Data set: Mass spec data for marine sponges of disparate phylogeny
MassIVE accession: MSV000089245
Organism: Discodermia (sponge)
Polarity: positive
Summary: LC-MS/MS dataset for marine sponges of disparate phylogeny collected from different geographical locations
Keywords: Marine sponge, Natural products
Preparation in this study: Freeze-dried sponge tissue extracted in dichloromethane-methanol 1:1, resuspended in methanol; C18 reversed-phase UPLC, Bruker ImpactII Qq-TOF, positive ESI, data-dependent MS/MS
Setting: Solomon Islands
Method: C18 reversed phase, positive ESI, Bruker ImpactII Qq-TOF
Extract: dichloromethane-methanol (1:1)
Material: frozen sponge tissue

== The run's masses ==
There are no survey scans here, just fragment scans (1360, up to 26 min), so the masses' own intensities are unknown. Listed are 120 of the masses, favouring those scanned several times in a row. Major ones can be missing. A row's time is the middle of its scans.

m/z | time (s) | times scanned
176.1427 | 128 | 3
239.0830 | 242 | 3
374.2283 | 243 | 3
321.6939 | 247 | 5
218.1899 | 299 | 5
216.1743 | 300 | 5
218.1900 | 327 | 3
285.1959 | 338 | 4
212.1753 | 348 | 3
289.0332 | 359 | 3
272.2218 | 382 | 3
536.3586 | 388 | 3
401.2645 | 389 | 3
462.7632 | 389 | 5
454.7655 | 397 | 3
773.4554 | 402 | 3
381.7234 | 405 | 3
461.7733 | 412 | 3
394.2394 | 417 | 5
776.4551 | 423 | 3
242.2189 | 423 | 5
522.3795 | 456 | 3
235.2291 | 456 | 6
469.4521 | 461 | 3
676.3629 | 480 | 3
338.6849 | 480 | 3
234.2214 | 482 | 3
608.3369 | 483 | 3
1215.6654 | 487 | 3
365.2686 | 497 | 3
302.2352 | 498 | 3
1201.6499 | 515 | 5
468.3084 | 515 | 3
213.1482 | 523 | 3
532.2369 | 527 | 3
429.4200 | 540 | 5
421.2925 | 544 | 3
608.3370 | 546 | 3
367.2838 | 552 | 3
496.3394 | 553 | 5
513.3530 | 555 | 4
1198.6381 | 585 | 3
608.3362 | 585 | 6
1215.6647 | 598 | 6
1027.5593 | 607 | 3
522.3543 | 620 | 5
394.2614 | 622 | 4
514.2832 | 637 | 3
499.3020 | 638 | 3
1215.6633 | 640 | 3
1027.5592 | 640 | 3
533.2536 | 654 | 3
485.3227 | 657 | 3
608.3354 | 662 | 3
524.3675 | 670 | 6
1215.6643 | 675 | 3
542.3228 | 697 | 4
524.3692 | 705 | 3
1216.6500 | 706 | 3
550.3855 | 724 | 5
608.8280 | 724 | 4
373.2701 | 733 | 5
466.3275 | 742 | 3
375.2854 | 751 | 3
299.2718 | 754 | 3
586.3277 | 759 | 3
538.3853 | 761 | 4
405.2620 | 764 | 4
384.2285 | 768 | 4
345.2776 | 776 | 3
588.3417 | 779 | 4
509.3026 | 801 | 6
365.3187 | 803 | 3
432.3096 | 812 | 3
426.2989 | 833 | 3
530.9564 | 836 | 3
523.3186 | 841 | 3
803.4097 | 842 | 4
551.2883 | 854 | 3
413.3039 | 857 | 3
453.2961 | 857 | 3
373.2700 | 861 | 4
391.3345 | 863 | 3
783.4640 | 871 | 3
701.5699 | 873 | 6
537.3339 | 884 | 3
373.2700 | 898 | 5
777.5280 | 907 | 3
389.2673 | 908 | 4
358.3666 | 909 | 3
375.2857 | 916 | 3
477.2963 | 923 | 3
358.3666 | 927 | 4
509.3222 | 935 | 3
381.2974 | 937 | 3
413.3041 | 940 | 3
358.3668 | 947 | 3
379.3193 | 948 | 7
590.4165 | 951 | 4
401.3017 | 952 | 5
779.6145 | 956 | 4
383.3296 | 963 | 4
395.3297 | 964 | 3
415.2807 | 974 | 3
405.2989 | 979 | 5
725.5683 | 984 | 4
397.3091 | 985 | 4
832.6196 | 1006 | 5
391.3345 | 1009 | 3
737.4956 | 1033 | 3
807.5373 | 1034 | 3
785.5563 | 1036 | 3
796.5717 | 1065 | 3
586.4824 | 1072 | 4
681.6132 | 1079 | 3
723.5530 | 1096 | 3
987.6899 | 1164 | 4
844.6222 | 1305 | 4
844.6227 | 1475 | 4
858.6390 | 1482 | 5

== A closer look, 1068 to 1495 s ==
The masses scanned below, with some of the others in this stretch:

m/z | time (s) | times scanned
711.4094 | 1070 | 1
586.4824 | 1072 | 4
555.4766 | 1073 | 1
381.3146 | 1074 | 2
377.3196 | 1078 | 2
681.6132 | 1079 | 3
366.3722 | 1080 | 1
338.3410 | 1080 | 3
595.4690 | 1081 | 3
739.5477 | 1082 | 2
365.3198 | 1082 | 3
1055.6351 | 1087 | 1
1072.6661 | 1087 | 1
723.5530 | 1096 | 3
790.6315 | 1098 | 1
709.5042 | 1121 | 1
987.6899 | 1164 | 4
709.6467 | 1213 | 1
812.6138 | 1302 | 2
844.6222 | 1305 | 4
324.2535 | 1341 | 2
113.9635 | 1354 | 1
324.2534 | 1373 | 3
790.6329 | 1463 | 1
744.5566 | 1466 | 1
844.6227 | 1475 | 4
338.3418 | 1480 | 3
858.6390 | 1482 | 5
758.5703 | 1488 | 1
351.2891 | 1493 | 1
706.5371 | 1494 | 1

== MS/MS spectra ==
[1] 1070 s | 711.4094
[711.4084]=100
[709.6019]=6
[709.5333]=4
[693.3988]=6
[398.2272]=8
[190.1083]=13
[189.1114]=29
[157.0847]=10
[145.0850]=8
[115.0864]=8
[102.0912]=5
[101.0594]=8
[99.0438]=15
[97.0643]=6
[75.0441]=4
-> Tentative formulas, best first: C42H55N4O6+, score 0.12. Losses from the precursor: H2O to 693.3988. Fragments with one fitting formula: 115.0864 C5H11N2O+, 75.0441 C3H7O2+.

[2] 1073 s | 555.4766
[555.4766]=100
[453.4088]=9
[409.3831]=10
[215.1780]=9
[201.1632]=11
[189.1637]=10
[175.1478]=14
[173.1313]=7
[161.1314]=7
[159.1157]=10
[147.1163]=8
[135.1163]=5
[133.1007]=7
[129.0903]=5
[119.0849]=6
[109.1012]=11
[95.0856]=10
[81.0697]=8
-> Ion formula probably C37H63O3+.
Candidates for C37H62O3 [M+H]+, with the chance of each:
- CCC(CCC(C)C1CCC2C3CC=C4CC(OC(=O)CCCCCCC=O)CCC4(C)C3CCC12C)C(C)C 5%
- CCCCCCCC(=O)OC1CC(O)CC2=CCC3C4CCC(C(C)C=CC(CC)C(C)C)C4(C)CCC3C21C 3%
- CC(C)C(C)CCC(C)C1CCC2C3CC=C4CC(OC(=O)CCCCCCCC=O)CCC4(C)C3CCC12C 3%
- none of these 89%

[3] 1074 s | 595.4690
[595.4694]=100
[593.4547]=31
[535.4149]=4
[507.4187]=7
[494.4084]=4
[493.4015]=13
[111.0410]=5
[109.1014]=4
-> Tentative formulas, best first: C39H63O4+, score 0.36. Fragments with one fitting formula: 109.1014 C8H13+.

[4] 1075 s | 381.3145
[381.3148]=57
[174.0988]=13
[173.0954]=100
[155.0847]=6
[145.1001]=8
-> Ion formula probably C27H41O+.
Candidates for C27H40O [M+H]+, with the chance of each:
- CC(C)CCCC(C)C1CCC2C3=C(CCC21C)C1(C)CCC(=O)C=C1C=C3 (in silico) 14%
- none of these 86%

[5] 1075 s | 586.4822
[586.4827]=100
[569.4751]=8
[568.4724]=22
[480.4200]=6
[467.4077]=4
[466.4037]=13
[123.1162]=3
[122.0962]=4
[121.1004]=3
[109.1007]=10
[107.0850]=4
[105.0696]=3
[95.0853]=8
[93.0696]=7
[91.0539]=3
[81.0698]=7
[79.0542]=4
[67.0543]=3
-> Best formula C37H63NO4 as [M+H]+; not identified further.

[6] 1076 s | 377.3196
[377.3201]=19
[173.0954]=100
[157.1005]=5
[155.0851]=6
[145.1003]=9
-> Composition C28H41+; not identified further. This scan alone may not settle the call. Some main peaks are unassigned, so the spectrum may be mixed.

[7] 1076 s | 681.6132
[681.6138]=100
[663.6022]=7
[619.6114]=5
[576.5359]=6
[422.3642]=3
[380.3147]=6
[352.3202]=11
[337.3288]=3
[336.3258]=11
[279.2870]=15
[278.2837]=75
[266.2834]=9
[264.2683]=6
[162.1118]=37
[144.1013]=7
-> Tentative formulas, best first: C41H81N2O5+, score 0.54. The first would be C41H80N2O5 as [M+H]+.

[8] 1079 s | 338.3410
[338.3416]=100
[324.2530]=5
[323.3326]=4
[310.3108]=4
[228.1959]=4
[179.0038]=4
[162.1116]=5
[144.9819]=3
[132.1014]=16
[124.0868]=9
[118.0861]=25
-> Composition C22H44NO+; not identified further. This scan alone may not settle the call.

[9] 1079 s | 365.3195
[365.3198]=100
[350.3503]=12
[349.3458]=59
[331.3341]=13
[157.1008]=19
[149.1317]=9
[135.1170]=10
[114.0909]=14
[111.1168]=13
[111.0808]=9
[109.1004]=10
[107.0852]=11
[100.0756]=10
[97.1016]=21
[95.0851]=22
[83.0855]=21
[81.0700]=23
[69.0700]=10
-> Ion formula probably C27H41+. This scan alone may not settle the call.

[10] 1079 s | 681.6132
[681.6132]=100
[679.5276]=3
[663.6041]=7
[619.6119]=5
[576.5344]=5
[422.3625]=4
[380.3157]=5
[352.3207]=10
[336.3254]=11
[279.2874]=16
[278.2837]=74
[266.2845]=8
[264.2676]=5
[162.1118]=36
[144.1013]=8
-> Tentative formulas, best first: C41H81N2O5+, score 0.53. The first would be C41H80N2O5 as [M+H]+.

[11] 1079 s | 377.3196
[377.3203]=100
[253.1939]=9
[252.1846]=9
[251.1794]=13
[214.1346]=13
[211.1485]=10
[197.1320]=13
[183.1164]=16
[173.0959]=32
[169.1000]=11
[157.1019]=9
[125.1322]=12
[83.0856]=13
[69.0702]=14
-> Composition C28H41+; not identified further. This scan alone may not settle the call.

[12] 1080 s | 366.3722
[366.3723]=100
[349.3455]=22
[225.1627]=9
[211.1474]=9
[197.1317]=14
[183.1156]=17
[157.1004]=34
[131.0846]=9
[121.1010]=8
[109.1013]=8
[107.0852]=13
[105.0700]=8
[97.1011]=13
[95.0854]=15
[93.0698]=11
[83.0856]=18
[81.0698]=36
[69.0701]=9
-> Composition C24H48NO+; not identified further.

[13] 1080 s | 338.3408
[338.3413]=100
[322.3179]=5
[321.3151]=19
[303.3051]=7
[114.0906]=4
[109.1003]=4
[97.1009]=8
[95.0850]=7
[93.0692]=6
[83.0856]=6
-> C22H44NO+; most likely C22H43NO as [M+H]+. No structure assigned.

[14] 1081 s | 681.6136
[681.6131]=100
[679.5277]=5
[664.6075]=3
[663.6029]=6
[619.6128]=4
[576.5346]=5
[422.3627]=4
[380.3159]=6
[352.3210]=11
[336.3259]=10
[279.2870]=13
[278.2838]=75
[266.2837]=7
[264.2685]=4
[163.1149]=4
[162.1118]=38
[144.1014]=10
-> Tentative formulas, best first: C41H81N2O5+, score 0.84. The first would be C41H80N2O5 as [M+H]+.

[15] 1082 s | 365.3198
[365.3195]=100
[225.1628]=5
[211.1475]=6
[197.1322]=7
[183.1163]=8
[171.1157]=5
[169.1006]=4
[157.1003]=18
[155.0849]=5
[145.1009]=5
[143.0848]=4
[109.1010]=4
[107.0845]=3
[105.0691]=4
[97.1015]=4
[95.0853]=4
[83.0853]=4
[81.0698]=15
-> C27H41+; most likely C27H44O2 as [M+H-2H2O]+. No structure assigned. Likely class: Steroids and steroid derivatives.

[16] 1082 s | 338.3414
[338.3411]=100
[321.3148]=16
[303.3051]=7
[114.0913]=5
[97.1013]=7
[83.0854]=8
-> C22H44NO+; most likely C22H43NO as [M+H]+. No structure assigned.

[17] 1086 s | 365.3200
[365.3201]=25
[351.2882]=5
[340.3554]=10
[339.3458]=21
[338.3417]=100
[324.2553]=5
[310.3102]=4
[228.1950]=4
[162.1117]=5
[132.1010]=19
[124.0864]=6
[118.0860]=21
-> Ion formula probably C27H41+. This scan alone may not settle the call. Some main peaks are unassigned, so the spectrum may be mixed.

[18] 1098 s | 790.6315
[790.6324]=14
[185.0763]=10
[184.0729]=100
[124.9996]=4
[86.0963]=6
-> phosphatidylcholine; PC 36:0; C44H88NO8P; [M+H]+.

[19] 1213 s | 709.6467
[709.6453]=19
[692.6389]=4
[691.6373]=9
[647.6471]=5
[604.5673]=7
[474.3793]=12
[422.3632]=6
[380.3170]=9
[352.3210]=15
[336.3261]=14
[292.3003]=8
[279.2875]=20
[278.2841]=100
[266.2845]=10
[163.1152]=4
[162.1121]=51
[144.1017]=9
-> Tentative formulas, best first: C43H85N2O5+, score 0.51. The first would be C43H84N2O5 as [M+H]+. Fragments with one fitting formula: 144.1017 C7H14NO2+.

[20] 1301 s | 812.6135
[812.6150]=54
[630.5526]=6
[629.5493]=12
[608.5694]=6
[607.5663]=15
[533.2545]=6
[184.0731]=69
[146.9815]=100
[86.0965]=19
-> Ion formula probably C46H87NO8P+. This scan alone may not settle the call.

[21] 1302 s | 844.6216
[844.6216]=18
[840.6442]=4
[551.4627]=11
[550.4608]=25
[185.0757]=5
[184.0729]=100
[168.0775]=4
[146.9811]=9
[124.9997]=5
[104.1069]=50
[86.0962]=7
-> Ion formula probably C50H87NO7P+.

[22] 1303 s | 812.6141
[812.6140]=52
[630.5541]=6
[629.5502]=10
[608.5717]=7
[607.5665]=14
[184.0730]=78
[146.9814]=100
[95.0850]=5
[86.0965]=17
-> Ion formula probably C46H87NO8P+. This scan alone may not settle the call.

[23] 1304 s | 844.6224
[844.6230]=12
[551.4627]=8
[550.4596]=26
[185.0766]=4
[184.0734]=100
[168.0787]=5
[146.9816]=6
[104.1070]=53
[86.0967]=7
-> Ion formula probably C50H87NO7P+.

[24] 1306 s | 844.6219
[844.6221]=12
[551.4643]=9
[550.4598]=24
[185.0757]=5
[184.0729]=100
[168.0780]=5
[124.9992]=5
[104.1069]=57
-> Ion formula probably C50H87NO7P+.

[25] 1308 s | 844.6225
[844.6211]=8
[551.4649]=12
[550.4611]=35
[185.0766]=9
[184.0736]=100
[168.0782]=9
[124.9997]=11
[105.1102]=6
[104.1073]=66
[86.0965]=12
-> ether phosphatidylcholine; PC O-42:8; C50H86NO7P; [M+H]+.

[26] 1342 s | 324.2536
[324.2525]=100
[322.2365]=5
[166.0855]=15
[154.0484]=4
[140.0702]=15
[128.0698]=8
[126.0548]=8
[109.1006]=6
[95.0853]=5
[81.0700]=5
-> C19H34NO3+; most likely C19H33NO3 as [M+H]+. No structure assigned. Likely class: Pyrrolidines.
Candidates for C19H33NO3 [M+H]+, with the chance of each:
- Melophlin O, CCC(C)CCCCCCCCC(O)=C1C(=O)C(C)N(C)C1=O 15%
- Melophlin N, CC(C)CCCCCCCCCC(O)=C1C(=O)C(C)N(C)C1=O 12%
- Melophlin C, CCCCCCCC(C)CCCC(O)=C1C(=O)C(C)N(C)C1=O 9%
- melophlin B, CCCCCCCCC(C)CCC(O)=C1C(=O)C(C)N(C)C1=O 6%
- none of these 58%

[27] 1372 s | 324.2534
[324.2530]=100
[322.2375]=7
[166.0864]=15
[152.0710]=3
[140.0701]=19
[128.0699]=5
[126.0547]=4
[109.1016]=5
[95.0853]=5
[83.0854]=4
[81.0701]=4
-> C19H34NO3+; most likely C19H33NO3 as [M+H]+. No structure assigned.
Candidates for C19H33NO3 [M+H]+, with the chance of each:
- Melophlin O, CCC(C)CCCCCCCCC(O)=C1C(=O)C(C)N(C)C1=O 15%
- Melophlin N, CC(C)CCCCCCCCCC(O)=C1C(=O)C(C)N(C)C1=O 12%
- Melophlin C, CCCCCCCC(C)CCCC(O)=C1C(=O)C(C)N(C)C1=O 9%
- melophlin B, CCCCCCCCC(C)CCC(O)=C1C(=O)C(C)N(C)C1=O 6%
- none of these 58%

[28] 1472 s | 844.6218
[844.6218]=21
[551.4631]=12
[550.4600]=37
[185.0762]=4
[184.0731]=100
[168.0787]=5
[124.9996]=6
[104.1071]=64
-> Lipid: PC O-42:8 (C50H86NO7P, [M+H]+). Only the total of carbons and double bonds is known.

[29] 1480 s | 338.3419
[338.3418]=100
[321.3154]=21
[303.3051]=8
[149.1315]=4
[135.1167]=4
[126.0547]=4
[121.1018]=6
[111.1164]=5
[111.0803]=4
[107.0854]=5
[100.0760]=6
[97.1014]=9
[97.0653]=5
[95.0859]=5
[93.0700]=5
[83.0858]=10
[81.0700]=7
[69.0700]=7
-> A weak lead: FA 22:1 amide, C22H43NO, [M+H]+.

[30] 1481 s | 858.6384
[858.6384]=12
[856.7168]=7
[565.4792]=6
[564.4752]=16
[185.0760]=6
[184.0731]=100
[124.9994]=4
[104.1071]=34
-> Level 4: C51H89NO7P+.

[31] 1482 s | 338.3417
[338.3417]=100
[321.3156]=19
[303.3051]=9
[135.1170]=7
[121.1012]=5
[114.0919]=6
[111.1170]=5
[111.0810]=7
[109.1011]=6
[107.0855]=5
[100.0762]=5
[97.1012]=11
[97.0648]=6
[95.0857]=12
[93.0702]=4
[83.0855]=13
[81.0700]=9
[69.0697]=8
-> C22H44NO+; most likely C22H43NO as [M+H]+. No structure assigned.

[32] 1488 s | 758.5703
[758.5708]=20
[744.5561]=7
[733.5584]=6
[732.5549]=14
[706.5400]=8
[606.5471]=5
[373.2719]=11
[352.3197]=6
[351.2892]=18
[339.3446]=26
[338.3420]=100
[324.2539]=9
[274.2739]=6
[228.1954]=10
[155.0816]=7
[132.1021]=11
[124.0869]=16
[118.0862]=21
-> Ion formula probably C42H81NO8P+. Likely class: Glycerophospholipids.

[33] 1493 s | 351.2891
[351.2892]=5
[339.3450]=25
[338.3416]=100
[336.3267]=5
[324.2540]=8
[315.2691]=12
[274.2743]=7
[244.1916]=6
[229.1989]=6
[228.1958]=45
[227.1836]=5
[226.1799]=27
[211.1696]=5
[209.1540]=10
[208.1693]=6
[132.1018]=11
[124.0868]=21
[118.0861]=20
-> Fragments with one fitting formula: 132.1018 C6H14NO2+, 118.0861 C5H12NO2+.

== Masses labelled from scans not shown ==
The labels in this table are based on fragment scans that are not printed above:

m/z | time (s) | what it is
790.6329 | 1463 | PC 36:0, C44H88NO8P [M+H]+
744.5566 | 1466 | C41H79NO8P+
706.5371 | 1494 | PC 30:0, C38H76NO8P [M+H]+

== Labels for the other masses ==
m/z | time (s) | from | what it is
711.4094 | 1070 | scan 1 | not assigned
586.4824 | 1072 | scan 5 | probably C37H63NO4 [M+H]+
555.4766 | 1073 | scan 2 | tentatively C37H63O3+
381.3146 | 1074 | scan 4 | tentatively C27H41O+
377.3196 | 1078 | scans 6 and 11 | probably C28H41+ (the spectrum may be mixed)
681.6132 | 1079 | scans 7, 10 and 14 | not assigned
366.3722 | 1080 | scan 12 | C24H48NO+
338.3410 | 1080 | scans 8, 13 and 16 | probably C22H43NO [M+H]+
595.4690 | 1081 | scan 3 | not assigned
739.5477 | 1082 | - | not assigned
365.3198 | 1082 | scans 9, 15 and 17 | probably C27H44O2 [M+H-2H2O]+
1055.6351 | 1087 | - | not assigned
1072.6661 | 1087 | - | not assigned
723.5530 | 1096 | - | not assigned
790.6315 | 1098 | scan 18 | PC 36:0, C44H88NO8P [M+H]+
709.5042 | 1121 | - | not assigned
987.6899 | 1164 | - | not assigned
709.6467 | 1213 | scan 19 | not assigned
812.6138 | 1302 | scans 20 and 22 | tentatively C46H87NO8P+
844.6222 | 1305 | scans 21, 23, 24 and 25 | PC O-42:8, C50H86NO7P [M+H]+
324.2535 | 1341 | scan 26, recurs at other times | probably C19H33NO3 [M+H]+ (perhaps background, or a peak's tail)
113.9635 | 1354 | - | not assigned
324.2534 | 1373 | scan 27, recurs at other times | probably C19H33NO3 [M+H]+ (perhaps background, or a peak's tail)
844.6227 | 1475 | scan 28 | PC O-42:8, C50H86NO7P [M+H]+
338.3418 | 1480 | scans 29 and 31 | tentatively FA 22:1 amide, C22H43NO [M+H]+, usually a lab contaminant
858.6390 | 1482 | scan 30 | C51H89NO7P+
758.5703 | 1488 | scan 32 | tentatively C42H81NO8P+
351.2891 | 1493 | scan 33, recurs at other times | not assigned (perhaps background, or a peak's tail)